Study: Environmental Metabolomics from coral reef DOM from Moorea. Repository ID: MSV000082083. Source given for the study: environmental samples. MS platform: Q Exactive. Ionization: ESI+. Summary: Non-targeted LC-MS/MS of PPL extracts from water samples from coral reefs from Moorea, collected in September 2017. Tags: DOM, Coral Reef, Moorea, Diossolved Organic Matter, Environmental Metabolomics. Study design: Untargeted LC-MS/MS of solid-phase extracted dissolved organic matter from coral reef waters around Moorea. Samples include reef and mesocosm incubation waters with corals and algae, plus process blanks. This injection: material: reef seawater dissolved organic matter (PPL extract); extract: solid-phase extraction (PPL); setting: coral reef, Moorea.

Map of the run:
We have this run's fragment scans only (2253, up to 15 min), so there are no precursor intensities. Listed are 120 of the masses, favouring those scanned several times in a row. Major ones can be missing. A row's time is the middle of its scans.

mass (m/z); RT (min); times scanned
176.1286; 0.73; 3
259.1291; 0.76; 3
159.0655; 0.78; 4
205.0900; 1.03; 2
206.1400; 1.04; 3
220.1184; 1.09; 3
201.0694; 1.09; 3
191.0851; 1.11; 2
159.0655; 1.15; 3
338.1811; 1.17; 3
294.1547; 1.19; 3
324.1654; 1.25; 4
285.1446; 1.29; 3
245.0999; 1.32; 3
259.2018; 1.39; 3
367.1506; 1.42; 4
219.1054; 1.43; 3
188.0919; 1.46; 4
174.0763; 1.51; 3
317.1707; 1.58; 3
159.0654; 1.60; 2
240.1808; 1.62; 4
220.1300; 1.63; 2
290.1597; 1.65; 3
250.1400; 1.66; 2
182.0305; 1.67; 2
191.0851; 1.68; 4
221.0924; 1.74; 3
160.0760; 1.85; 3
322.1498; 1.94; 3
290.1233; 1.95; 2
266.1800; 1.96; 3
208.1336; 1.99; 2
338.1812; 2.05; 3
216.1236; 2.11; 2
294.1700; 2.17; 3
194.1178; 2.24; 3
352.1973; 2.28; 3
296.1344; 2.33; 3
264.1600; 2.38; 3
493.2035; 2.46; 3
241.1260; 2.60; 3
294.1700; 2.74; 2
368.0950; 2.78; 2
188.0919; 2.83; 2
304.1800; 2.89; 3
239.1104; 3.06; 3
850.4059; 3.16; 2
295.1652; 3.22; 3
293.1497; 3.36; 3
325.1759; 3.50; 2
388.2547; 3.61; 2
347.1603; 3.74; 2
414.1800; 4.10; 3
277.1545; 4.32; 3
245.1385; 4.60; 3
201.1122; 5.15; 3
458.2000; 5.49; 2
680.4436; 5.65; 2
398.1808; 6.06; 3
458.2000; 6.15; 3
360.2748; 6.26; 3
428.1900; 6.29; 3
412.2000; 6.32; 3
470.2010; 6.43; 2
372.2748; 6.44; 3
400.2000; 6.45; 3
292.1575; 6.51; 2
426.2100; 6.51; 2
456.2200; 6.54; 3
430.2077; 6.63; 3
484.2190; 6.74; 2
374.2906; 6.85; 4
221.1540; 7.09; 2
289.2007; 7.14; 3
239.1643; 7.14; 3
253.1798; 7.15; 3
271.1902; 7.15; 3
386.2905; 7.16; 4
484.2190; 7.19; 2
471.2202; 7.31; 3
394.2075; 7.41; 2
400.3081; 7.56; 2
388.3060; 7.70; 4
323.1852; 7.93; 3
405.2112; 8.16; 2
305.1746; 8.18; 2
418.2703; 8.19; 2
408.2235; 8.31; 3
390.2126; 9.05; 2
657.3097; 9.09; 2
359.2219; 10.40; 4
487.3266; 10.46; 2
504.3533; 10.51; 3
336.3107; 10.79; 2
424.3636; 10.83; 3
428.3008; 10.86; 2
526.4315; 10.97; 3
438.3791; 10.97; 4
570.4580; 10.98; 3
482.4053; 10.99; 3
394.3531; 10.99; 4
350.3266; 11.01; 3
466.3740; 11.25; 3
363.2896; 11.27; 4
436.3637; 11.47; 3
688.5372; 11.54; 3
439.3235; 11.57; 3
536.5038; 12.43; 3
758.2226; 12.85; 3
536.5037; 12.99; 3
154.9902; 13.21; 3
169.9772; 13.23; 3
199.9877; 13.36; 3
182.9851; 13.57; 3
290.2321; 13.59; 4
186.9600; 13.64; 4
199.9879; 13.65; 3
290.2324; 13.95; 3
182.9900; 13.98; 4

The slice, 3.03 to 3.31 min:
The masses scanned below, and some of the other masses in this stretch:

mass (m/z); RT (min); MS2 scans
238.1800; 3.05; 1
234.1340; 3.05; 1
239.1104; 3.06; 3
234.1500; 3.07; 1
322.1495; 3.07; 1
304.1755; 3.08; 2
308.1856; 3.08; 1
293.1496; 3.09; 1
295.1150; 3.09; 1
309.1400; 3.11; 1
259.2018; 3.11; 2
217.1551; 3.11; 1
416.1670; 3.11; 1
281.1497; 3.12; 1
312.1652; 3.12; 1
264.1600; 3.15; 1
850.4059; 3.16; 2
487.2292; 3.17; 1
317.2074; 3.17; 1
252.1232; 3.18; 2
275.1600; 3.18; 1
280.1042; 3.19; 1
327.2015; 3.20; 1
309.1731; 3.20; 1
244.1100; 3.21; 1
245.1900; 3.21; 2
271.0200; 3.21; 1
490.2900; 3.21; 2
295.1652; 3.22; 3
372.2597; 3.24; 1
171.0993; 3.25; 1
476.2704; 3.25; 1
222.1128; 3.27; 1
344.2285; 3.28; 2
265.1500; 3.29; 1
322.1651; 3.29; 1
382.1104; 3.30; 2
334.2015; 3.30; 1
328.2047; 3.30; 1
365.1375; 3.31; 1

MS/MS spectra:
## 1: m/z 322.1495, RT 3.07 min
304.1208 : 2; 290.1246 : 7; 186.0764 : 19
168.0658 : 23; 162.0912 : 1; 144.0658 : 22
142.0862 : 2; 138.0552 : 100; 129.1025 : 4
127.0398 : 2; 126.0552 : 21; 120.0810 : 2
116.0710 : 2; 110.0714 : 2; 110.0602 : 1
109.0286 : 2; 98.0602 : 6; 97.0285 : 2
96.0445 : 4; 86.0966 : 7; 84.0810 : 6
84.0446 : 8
Ion C13H24NO8+, likely [M+H]+ of C13H23NO8; structure open. Likely class: Organooxygen compounds.
Assigned peaks: m/z 84.0446 C4H6NO+; m/z 84.0810 C5H10N+; m/z 86.0966 C5H12N+; m/z 96.0445 C5H6NO+; m/z 98.0602 C5H8NO+; m/z 126.0552 C6H8NO2+; m/z 138.0552 C7H8NO2+; m/z 144.0658 C6H10NO3+; m/z 168.0658 C8H10NO3+; m/z 186.0764 C8H12NO4+; m/z 290.1246 C12H20NO7+ (CH4O lost)

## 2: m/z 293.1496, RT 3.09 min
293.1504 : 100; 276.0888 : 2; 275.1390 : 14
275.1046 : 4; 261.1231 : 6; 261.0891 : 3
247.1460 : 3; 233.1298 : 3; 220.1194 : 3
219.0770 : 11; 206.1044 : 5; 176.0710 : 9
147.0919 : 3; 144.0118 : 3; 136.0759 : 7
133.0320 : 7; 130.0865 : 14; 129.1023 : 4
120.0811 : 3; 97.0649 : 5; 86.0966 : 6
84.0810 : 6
Ion formula C15H21N2O4+; adduct and structure open.
Assigned peaks: m/z 84.0810 C5H10N+; m/z 86.0966 C5H12N+; m/z 97.0649 C6H9O+; m/z 120.0811 C8H10N+; m/z 129.1023 C6H13N2O+; m/z 130.0865 C6H12NO2+; m/z 136.0759 C8H10NO+; m/z 147.0919 C9H11N2+; m/z 176.0710 C10H10NO2+; m/z 206.1044 C11H14N2O2+•; m/z 219.0770 C11H11N2O3+ (C4H10O lost); m/z 261.1231 C14H17N2O3+ (CH4O lost); m/z 275.1390 C15H19N2O3+ (H2O lost); m/z 293.1504 precursor

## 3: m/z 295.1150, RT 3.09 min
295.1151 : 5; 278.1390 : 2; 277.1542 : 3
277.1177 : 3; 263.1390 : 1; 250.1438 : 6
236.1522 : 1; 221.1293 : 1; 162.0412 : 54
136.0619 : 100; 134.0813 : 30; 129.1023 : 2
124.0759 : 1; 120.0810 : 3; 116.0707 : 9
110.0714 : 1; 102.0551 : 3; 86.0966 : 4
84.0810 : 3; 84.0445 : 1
Ion C11H15N6O4+, likely [M+H]+ of C11H14N6O4; structure open.
Ranked candidates for C11H14N6O4 [M+H]+: COC(=O)C(NC(=O)Nc1ncnc2nc[nH]c12)C(C)O (in silico): 0.21; something else: 0.79
Assigned peaks: m/z 86.0966 C5H12N+; m/z 116.0707 C5H10NO2+; m/z 134.0813 C5H12NO3+; m/z 136.0619 C5H6N5+; m/z 162.0412 C6H4N5O+; m/z 295.1151 precursor

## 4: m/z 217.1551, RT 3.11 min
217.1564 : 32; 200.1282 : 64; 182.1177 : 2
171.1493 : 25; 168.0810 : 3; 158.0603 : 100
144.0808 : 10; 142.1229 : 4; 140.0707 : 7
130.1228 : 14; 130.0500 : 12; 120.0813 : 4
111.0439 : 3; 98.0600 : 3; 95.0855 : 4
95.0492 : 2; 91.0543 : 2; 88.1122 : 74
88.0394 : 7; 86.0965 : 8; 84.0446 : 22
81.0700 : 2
Precursor loses NH3 to 200.1282, CH2O2 to 171.1493, C5H7NO3 to 88.1122. Low-mass fragments fit 171.1493 C9H19N2O+, 130.1228 C7H16NO+, 130.0500 C5H8NO3+, 88.1122 C5H14N+, 88.0394 C3H6NO2+, 86.0965 C5H12N+, 84.0446 C4H6NO+. Often a marker: 84.0446 (glutamate or glutamine fragment); isomers are possible. Formula: undetermined. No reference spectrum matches.

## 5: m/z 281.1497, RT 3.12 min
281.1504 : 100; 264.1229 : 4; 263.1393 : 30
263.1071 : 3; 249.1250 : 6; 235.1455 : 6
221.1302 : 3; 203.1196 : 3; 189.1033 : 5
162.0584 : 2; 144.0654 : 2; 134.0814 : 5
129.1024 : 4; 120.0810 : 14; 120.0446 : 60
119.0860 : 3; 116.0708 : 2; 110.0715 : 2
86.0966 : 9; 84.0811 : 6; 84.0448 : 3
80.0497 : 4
Ion C14H21N2O4+, likely [M+H]+ of C14H20N2O4; structure open.
Assigned peaks: m/z 80.0497 C5H6N+; m/z 84.0448 C4H6NO+; m/z 84.0811 C5H10N+; m/z 86.0966 C5H12N+; m/z 116.0708 C5H10NO2+; m/z 119.0860 C9H11+; m/z 120.0446 C7H6NO+; m/z 120.0810 C8H10N+; m/z 129.1024 C6H13N2O+; m/z 134.0814 C5H12NO3+; m/z 189.1033 C11H13N2O+ (C3H8O3 lost); m/z 263.1393 C14H19N2O3+ (H2O lost); m/z 264.1229 C14H18NO4+ (NH3 lost); m/z 281.1504 precursor

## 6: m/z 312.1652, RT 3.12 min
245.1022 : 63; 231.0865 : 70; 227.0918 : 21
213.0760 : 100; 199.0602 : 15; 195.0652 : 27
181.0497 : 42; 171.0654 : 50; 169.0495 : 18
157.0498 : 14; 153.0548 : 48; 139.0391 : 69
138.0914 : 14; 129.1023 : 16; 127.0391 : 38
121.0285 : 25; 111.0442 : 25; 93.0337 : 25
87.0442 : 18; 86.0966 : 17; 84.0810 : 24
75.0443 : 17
Ion formula C12H26NO8+; adduct and structure open.
Assigned peaks: m/z 75.0443 C3H7O2+; m/z 87.0442 C4H7O2+; m/z 93.0337 C6H5O+; m/z 111.0442 C6H7O2+; m/z 121.0285 C7H5O2+; m/z 127.0391 C6H7O3+; m/z 139.0391 C7H7O3+; m/z 153.0548 C8H9O3+; m/z 157.0498 C7H9O4+; m/z 169.0495 C8H9O4+; m/z 171.0654 C8H11O4+; m/z 181.0497 C9H9O4+; m/z 195.0652 C10H11O4+; m/z 199.0602 C9H11O5+; m/z 213.0760 C10H13O5+; m/z 227.0918 C11H15O5+; m/z 231.0865 C10H15O6+; m/z 245.1022 C11H17O6+

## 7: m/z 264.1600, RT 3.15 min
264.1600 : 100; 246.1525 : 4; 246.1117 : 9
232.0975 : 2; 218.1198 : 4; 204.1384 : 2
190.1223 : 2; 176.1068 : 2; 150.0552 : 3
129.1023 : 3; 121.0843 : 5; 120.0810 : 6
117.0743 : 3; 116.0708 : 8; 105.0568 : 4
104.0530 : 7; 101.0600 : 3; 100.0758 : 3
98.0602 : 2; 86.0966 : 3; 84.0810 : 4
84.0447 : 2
Ion C15H22NO3+, likely [M+H]+ of C15H21NO3; structure open.
Assigned peaks: m/z 84.0447 C4H6NO+; m/z 84.0810 C5H10N+; m/z 86.0966 C5H12N+; m/z 98.0602 C5H8NO+; m/z 100.0758 C5H10NO+; m/z 101.0600 C5H9O2+; m/z 105.0568 C7H7N+•; m/z 116.0708 C5H10NO2+; m/z 120.0810 C8H10N+; m/z 150.0552 C8H8NO2+; m/z 176.1068 C11H14NO+ (C4H8O2 lost); m/z 190.1223 C12H16NO+ (C3H6O2 lost); m/z 204.1384 C13H18NO+ (C2H4O2 lost); m/z 264.1600 precursor

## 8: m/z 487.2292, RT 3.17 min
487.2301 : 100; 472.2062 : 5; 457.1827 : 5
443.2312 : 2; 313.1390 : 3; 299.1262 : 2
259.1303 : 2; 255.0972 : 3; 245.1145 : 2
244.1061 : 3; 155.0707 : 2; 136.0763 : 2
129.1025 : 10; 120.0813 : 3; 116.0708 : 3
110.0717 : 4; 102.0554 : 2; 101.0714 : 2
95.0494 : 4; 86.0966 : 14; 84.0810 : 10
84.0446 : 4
Low-mass fragments fit 155.0707 C8H11O3+, 136.0763 C8H10NO+, 129.1025 C6H13N2O+, 120.0813 C8H10N+, 116.0708 C5H10NO2+, 110.0717 C5H8N3+, 102.0554 C4H8NO2+, 101.0714 C4H9N2O+, 95.0494 C6H7O+, 86.0966 C5H12N+, 84.0810 C5H10N+, 84.0446 C4H6NO+. Often a marker: 136.0763 (tyrosine immonium), 120.0813 (phenylalanine immonium), 110.0717 (histidine immonium); isomers are possible. Formula: undetermined. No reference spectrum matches.

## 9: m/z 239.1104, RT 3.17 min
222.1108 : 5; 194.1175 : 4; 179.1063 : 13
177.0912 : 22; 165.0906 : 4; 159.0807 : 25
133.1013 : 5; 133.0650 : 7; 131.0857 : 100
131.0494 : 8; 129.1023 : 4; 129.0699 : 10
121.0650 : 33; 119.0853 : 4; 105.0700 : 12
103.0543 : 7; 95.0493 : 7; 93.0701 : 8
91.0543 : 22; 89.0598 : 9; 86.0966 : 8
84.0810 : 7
Ion formula C13H19O2S+; adduct and structure open.
Assigned peaks: m/z 91.0543 C7H7+; m/z 93.0701 C7H9+; m/z 95.0493 C6H7O+; m/z 103.0543 C8H7+; m/z 105.0700 C8H9+; m/z 119.0853 C9H11+; m/z 121.0650 C8H9O+; m/z 129.0699 C10H9+; m/z 131.0494 C9H7O+; m/z 131.0857 C10H11+; m/z 133.0650 C9H9O+; m/z 133.1013 C10H13+; m/z 159.0807 C11H11O+; m/z 165.0906 C10H13O2+ (C3H6S lost); m/z 177.0912 C11H13O2+ (C2H6S lost); m/z 179.1063 C11H15O2+ (C2H4S lost)

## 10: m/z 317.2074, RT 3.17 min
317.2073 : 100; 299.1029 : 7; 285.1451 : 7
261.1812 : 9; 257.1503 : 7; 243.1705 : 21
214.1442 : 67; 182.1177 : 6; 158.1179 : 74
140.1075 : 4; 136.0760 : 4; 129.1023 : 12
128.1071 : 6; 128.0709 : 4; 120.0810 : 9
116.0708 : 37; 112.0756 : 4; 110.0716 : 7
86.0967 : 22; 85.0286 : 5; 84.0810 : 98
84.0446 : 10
Tentative formulas, best first: C15H29N2O5+, score 0.63. The first would be C15H28N2O5 as [M+H]+. If C15H29N2O5+: assigned product ions: 261.1812 C12H25N2O4+, 257.1503 C12H21N2O4+, 243.1705 C12H23N2O3+, 214.1442 C11H20NO3+, 182.1177 C10H16NO2+, 158.1179 C8H16NO2+, 140.1075 C8H14NO+, 136.0760 C8H10NO+, 129.1023 C6H13N2O+, 128.1071 C7H14NO+, 128.0709 C6H10NO2+, 120.0810 C8H10N+, 116.0708 C5H10NO2+, 86.0967 C5H12N+, 85.0286 C4H5O2+, 84.0810 C5H10N+, 84.0446 C4H6NO+. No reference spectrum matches.

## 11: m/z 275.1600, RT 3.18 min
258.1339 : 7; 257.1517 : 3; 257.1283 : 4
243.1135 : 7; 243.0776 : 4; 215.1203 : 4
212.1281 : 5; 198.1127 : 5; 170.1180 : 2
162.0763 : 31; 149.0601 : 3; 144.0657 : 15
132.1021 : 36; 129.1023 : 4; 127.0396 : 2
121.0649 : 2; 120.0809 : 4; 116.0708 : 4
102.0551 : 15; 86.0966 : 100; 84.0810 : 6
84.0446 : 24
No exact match. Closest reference: gamma-Glutamylleucine, CC(C)CC(N=C(O)CCC(N)C(=O)O)C(=O)O ([M+H]+ 261.1445), shifted by +14.0157 (+CH2). Likely C12H22N2O5, observed as [M+H]+. The formula is firmer than the structure.
Assigned peaks: m/z 84.0446 C4H6NO+; m/z 86.0966 C5H12N+; m/z 102.0551 C4H8NO2+; m/z 116.0708 C5H10NO2+; m/z 132.1021 C6H14NO2+; m/z 144.0657 C6H10NO3+; m/z 170.1180 C9H16NO2+; m/z 198.1127 C10H16NO3+ (C2H7NO2 lost); m/z 212.1281 C11H18NO3+ (CH5NO2 lost); m/z 258.1339 C12H20NO5+ (NH3 lost)

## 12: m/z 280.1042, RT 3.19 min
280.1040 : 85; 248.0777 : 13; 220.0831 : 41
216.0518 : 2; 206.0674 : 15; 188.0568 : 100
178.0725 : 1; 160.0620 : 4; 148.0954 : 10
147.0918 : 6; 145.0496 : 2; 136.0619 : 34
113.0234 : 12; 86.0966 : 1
Ion C11H14N5O4+, likely [M+H]+ of C11H13N5O4; structure open. Likely class: Carboxylic acids and derivatives.
Ranked candidates for C11H13N5O4 [M+H]+: COC(=O)CC(Nc1ncnc2nc[nH]c12)C(=O)OC (in silico): 0.17; something else: 0.83
Assigned peaks: m/z 113.0234 C5H5O3+; m/z 136.0619 C5H6N5+; m/z 147.0918 C9H11N2+; m/z 188.0568 C8H6N5O+ (C3H8O3 lost); m/z 206.0674 C8H8N5O2+ (C3H6O2 lost); m/z 220.0831 C9H10N5O2+ (C2H4O2 lost); m/z 248.0777 C10H10N5O3+ (CH4O lost); m/z 280.1040 precursor

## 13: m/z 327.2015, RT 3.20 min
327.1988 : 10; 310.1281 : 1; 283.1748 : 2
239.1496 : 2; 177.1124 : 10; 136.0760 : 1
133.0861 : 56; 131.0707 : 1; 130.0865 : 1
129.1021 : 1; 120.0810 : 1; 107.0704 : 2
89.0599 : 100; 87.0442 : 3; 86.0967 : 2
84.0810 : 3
Best structure, with high confidence: heptaethylene glycol, OCCOCCOCCOCCOCCOCCOCCO (C14H30O8, [M+H]+). Likely class: Organooxygen compounds.
Ranked candidates for C14H30O8 [M+H]+: heptaethylene glycol, OCCOCCOCCOCCOCCOCCOCCO: 0.94; something else: 0.06
Assigned peaks: m/z 89.0599 C4H9O2+; m/z 133.0861 C6H13O3+; m/z 177.1124 C8H17O4+; m/z 327.1988 precursor

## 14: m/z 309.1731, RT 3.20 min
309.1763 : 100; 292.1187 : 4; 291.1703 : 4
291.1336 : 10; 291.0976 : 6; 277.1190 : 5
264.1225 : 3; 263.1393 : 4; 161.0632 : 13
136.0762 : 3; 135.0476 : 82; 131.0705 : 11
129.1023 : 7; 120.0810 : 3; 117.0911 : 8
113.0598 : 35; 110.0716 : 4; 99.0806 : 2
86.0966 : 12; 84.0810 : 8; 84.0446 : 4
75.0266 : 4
Low-mass fragments fit 131.0705 C6H11O3+, 129.1023 C6H13N2O+, 117.0911 C6H13O2+, 86.0966 C5H12N+, 84.0810 C5H10N+. Often a marker: 86.0966 (leucine or isoleucine immonium); isomers are possible. Formula: undetermined. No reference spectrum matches.

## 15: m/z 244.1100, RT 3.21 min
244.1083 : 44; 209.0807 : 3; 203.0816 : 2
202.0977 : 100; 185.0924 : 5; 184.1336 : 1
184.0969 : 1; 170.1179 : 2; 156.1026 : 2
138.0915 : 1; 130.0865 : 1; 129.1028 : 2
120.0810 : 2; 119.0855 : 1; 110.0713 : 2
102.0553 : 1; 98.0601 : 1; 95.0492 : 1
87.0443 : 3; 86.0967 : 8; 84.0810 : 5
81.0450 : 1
Ion C13H14N3O2+, likely [M+H]+ of C13H13N3O2; structure open.
Assigned peaks: m/z 84.0810 C5H10N+; m/z 202.0977 C11H12N3O+ (C2H2O lost); m/z 244.1083 precursor

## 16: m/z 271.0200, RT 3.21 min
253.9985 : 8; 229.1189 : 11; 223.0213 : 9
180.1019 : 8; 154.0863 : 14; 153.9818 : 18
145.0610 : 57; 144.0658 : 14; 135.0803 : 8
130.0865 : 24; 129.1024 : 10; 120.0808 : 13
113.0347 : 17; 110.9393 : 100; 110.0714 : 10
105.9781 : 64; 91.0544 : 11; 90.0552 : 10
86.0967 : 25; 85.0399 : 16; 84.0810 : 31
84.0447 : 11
Low-mass fragments fit 113.0347 C4H5N2O2+, 85.0399 C3H5N2O+. Formula: undetermined. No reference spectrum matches.

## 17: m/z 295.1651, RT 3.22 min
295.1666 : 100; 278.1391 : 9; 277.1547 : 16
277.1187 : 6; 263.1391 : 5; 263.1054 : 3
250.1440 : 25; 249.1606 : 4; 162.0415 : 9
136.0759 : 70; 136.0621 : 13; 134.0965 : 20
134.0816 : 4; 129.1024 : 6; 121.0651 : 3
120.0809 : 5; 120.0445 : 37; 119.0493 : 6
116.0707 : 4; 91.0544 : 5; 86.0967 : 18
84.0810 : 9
Ion C15H23N2O4+, likely [M+H]+ of C15H22N2O4; structure open. Likely class: Carboxylic acids and derivatives.
Assigned peaks: m/z 84.0810 C5H10N+; m/z 86.0967 C5H12N+; m/z 91.0544 C7H7+; m/z 116.0707 C5H10NO2+; m/z 119.0493 C8H7O+; m/z 120.0445 C7H6NO+; m/z 120.0809 C8H10N+; m/z 121.0651 C8H9O+; m/z 129.1024 C6H13N2O+; m/z 134.0816 C5H12NO3+; m/z 134.0965 C9H12N+; m/z 136.0759 C8H10NO+; m/z 249.1606 C14H21N2O2+ (CH2O2 lost); m/z 250.1440 C14H20NO3+ (CH3NO lost); m/z 263.1391 C14H19N2O3+ (CH4O lost); m/z 277.1547 C15H21N2O3+ (H2O lost); m/z 278.1391 C15H20NO4+ (NH3 lost); m/z 295.1666 precursor

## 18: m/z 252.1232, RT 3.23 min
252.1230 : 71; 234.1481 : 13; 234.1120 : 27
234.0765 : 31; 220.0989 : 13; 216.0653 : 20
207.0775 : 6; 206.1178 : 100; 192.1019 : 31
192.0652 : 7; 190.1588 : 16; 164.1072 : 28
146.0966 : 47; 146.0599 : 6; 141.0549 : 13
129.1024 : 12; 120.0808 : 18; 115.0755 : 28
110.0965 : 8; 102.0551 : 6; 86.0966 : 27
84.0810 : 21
Ion C13H18NO4+, likely [M+H]+ of C13H17NO4; structure open.
Assigned peaks: m/z 84.0810 C5H10N+; m/z 86.0966 C5H12N+; m/z 102.0551 C4H8NO2+; m/z 110.0965 C7H12N+; m/z 115.0755 C6H11O2+; m/z 120.0808 C8H10N+; m/z 141.0549 C7H9O3+; m/z 146.0599 C9H8NO+; m/z 146.0966 C10H12N+; m/z 164.1072 C10H14NO+ (C3H4O3 lost); m/z 192.0652 C10H10NO3+ (C3H8O lost); m/z 192.1019 C11H14NO2+ (C2H4O2 lost); m/z 206.1178 C12H16NO2+ (CH2O2 lost); m/z 234.1120 C13H16NO3+ (H2O lost); m/z 252.1230 precursor

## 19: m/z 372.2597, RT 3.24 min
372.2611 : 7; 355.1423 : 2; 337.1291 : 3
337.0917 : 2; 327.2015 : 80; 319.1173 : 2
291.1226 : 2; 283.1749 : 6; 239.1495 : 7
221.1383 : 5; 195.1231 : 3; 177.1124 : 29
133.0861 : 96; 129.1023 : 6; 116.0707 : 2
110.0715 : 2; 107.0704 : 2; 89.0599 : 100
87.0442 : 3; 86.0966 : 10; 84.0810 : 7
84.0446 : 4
Ion C16H38NO8+, likely [M+NH4]+ of C16H34O8; structure open. Likely class: Organooxygen compounds.
Ranked candidates for C16H34O8 [M+NH4]+: CCOCCOCCOCCOCCOCCOCCOCCO: 0.20; something else: 0.80
Assigned peaks: m/z 89.0599 C4H9O2+; m/z 133.0861 C6H13O3+; m/z 177.1124 C8H17O4+; m/z 239.1495 C10H23O6+; m/z 283.1749 C12H27O7+ (C4H11NO lost); m/z 327.2015 C14H31O8+ (C2H7N lost); m/z 372.2611 precursor

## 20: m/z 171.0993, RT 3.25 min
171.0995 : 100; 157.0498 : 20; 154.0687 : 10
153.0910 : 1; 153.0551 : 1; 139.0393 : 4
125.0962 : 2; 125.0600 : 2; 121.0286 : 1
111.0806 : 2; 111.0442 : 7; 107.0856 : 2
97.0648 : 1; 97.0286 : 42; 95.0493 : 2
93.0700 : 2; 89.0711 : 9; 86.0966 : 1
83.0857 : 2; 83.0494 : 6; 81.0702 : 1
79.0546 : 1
Ion formula C7H16NaO3+; adduct and structure open. Another ion of the same compound would help confirm this.

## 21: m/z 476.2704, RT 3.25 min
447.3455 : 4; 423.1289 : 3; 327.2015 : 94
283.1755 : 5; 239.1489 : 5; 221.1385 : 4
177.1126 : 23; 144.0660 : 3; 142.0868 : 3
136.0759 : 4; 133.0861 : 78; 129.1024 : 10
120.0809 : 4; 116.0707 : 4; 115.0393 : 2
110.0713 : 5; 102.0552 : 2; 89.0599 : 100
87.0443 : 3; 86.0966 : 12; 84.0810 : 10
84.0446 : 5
Ion C19H42NO12+, likely [M+NH4]+ of C19H38O12; structure open.
Ranked candidates for C19H38O12 [M+NH4]+: OCCOCCOCCOCCOCCOCCOCCOC1OCC(O)C(O)C1O (in silico): 0.14; OCCOCCOCCOCCOCCOCCOCCOC1OC(CO)C(O)C1O (in silico): 0.03; something else: 0.83
Assigned peaks: m/z 89.0599 C4H9O2+; m/z 133.0861 C6H13O3+; m/z 177.1126 C8H17O4+; m/z 239.1489 C10H23O6+; m/z 283.1755 C12H27O7+; m/z 327.2015 C14H31O8+

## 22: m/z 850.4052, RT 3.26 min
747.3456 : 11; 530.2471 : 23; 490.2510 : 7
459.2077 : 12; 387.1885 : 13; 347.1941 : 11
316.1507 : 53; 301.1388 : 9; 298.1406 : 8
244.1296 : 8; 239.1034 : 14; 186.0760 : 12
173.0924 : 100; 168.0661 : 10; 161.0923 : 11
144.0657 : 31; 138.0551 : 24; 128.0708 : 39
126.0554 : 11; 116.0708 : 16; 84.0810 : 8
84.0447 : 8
Ion C35H60N7O17+, likely [M+H]+ of C35H59N7O17; structure open. Likely class: Carboxylic acids and derivatives.
Assigned peaks: m/z 84.0447 C4H6NO+; m/z 84.0810 C5H10N+; m/z 116.0708 C5H10NO2+; m/z 126.0554 C6H8NO2+; m/z 128.0708 C6H10NO2+; m/z 138.0551 C7H8NO2+; m/z 144.0657 C6H10NO3+; m/z 161.0923 C6H13N2O3+; m/z 168.0661 C8H10NO3+; m/z 173.0924 C7H13N2O3+; m/z 186.0760 C8H12NO4+; m/z 244.1296 C10H18N3O4+; m/z 301.1388 C13H21N2O6+; m/z 387.1885 C16H27N4O7+; m/z 530.2471 C22H36N5O10+

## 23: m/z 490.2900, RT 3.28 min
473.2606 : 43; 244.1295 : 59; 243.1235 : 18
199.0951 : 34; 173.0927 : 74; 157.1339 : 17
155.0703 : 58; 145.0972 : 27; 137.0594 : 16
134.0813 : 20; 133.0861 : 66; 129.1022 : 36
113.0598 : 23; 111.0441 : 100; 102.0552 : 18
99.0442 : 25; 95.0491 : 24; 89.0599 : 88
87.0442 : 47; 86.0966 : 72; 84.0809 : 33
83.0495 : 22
Low-mass fragments fit 173.0927 C7H13N2O3+, 157.1339 C8H17N2O+, 155.0703 C8H11O3+, 145.0972 C6H13N2O2+, 134.0813 C5H12NO3+, 133.0861 C6H13O3+, 129.1022 C6H13N2O+, 113.0598 C6H9O2+, 111.0441 C6H7O2+, 102.0552 C4H8NO2+, 99.0442 C5H7O2+, 95.0491 C6H7O+, 89.0599 C4H9O2+, 87.0442 C4H7O2+, 86.0966 C5H12N+, 84.0809 C5H10N+, 83.0495 C5H7O+. Often a marker: 133.0861 (polyethylene glycol unit), 89.0599 (polyethylene glycol unit), 86.0966 (leucine or isoleucine immonium); isomers are possible. Tentative formulas, best first: C26H40N3O6+, score 0.41. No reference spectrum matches.

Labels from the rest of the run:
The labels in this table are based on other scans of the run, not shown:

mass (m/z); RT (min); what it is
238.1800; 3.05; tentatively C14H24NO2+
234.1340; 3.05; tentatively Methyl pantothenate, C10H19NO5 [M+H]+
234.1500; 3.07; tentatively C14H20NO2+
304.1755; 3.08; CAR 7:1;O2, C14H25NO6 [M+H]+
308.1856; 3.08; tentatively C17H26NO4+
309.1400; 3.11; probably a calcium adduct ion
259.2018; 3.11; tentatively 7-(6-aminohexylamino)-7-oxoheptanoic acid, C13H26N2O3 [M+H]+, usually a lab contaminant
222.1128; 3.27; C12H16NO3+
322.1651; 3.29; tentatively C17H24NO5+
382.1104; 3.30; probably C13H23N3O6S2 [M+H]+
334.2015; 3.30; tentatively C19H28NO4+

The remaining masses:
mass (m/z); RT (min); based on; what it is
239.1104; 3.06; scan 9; C13H19O2S+
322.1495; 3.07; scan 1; probably C13H23NO8 [M+H]+
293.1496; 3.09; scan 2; C15H21N2O4+
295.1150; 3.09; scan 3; probably C11H14N6O4 [M+H]+
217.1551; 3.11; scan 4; unknown
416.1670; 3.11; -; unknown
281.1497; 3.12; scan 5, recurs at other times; probably C14H20N2O4 [M+H]+ (perhaps background, or a peak's tail)
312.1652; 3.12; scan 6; C12H26NO8+
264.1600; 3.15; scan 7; probably C15H21NO3 [M+H]+
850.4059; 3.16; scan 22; probably C35H59N7O17 [M+H]+
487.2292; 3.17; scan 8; unknown
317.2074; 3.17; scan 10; unknown
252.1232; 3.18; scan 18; probably C13H17NO4 [M+H]+
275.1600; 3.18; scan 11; probably C12H22N2O5 [M+H]+
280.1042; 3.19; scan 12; probably C11H13N5O4 [M+H]+
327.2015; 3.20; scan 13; heptaethylene glycol, C14H30O8 [M+H]+, usually a lab contaminant
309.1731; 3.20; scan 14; unknown
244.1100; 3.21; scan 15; probably C13H13N3O2 [M+H]+
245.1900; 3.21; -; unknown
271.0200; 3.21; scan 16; unknown
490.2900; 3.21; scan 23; unknown
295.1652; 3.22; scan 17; probably C15H22N2O4 [M+H]+
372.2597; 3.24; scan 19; probably C16H34O8 [M+NH4]+, in a PEG-type series, so probably a contaminant
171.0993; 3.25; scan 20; probably C7H16NaO3+
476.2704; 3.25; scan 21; probably C19H38O12 [M+NH4]+
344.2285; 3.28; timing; probably [M+NH4]+ of the molecule that gives 327.2015 (heptaethylene glycol), usually a lab contaminant
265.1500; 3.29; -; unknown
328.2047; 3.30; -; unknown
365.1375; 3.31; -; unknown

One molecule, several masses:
- At 3.20 min, 2 masses probably come from one molecule, heptaethylene glycol (C14H30O8), usually a lab contaminant: 327.2015 [M+H]+ and 344.2285 [M+NH4]+.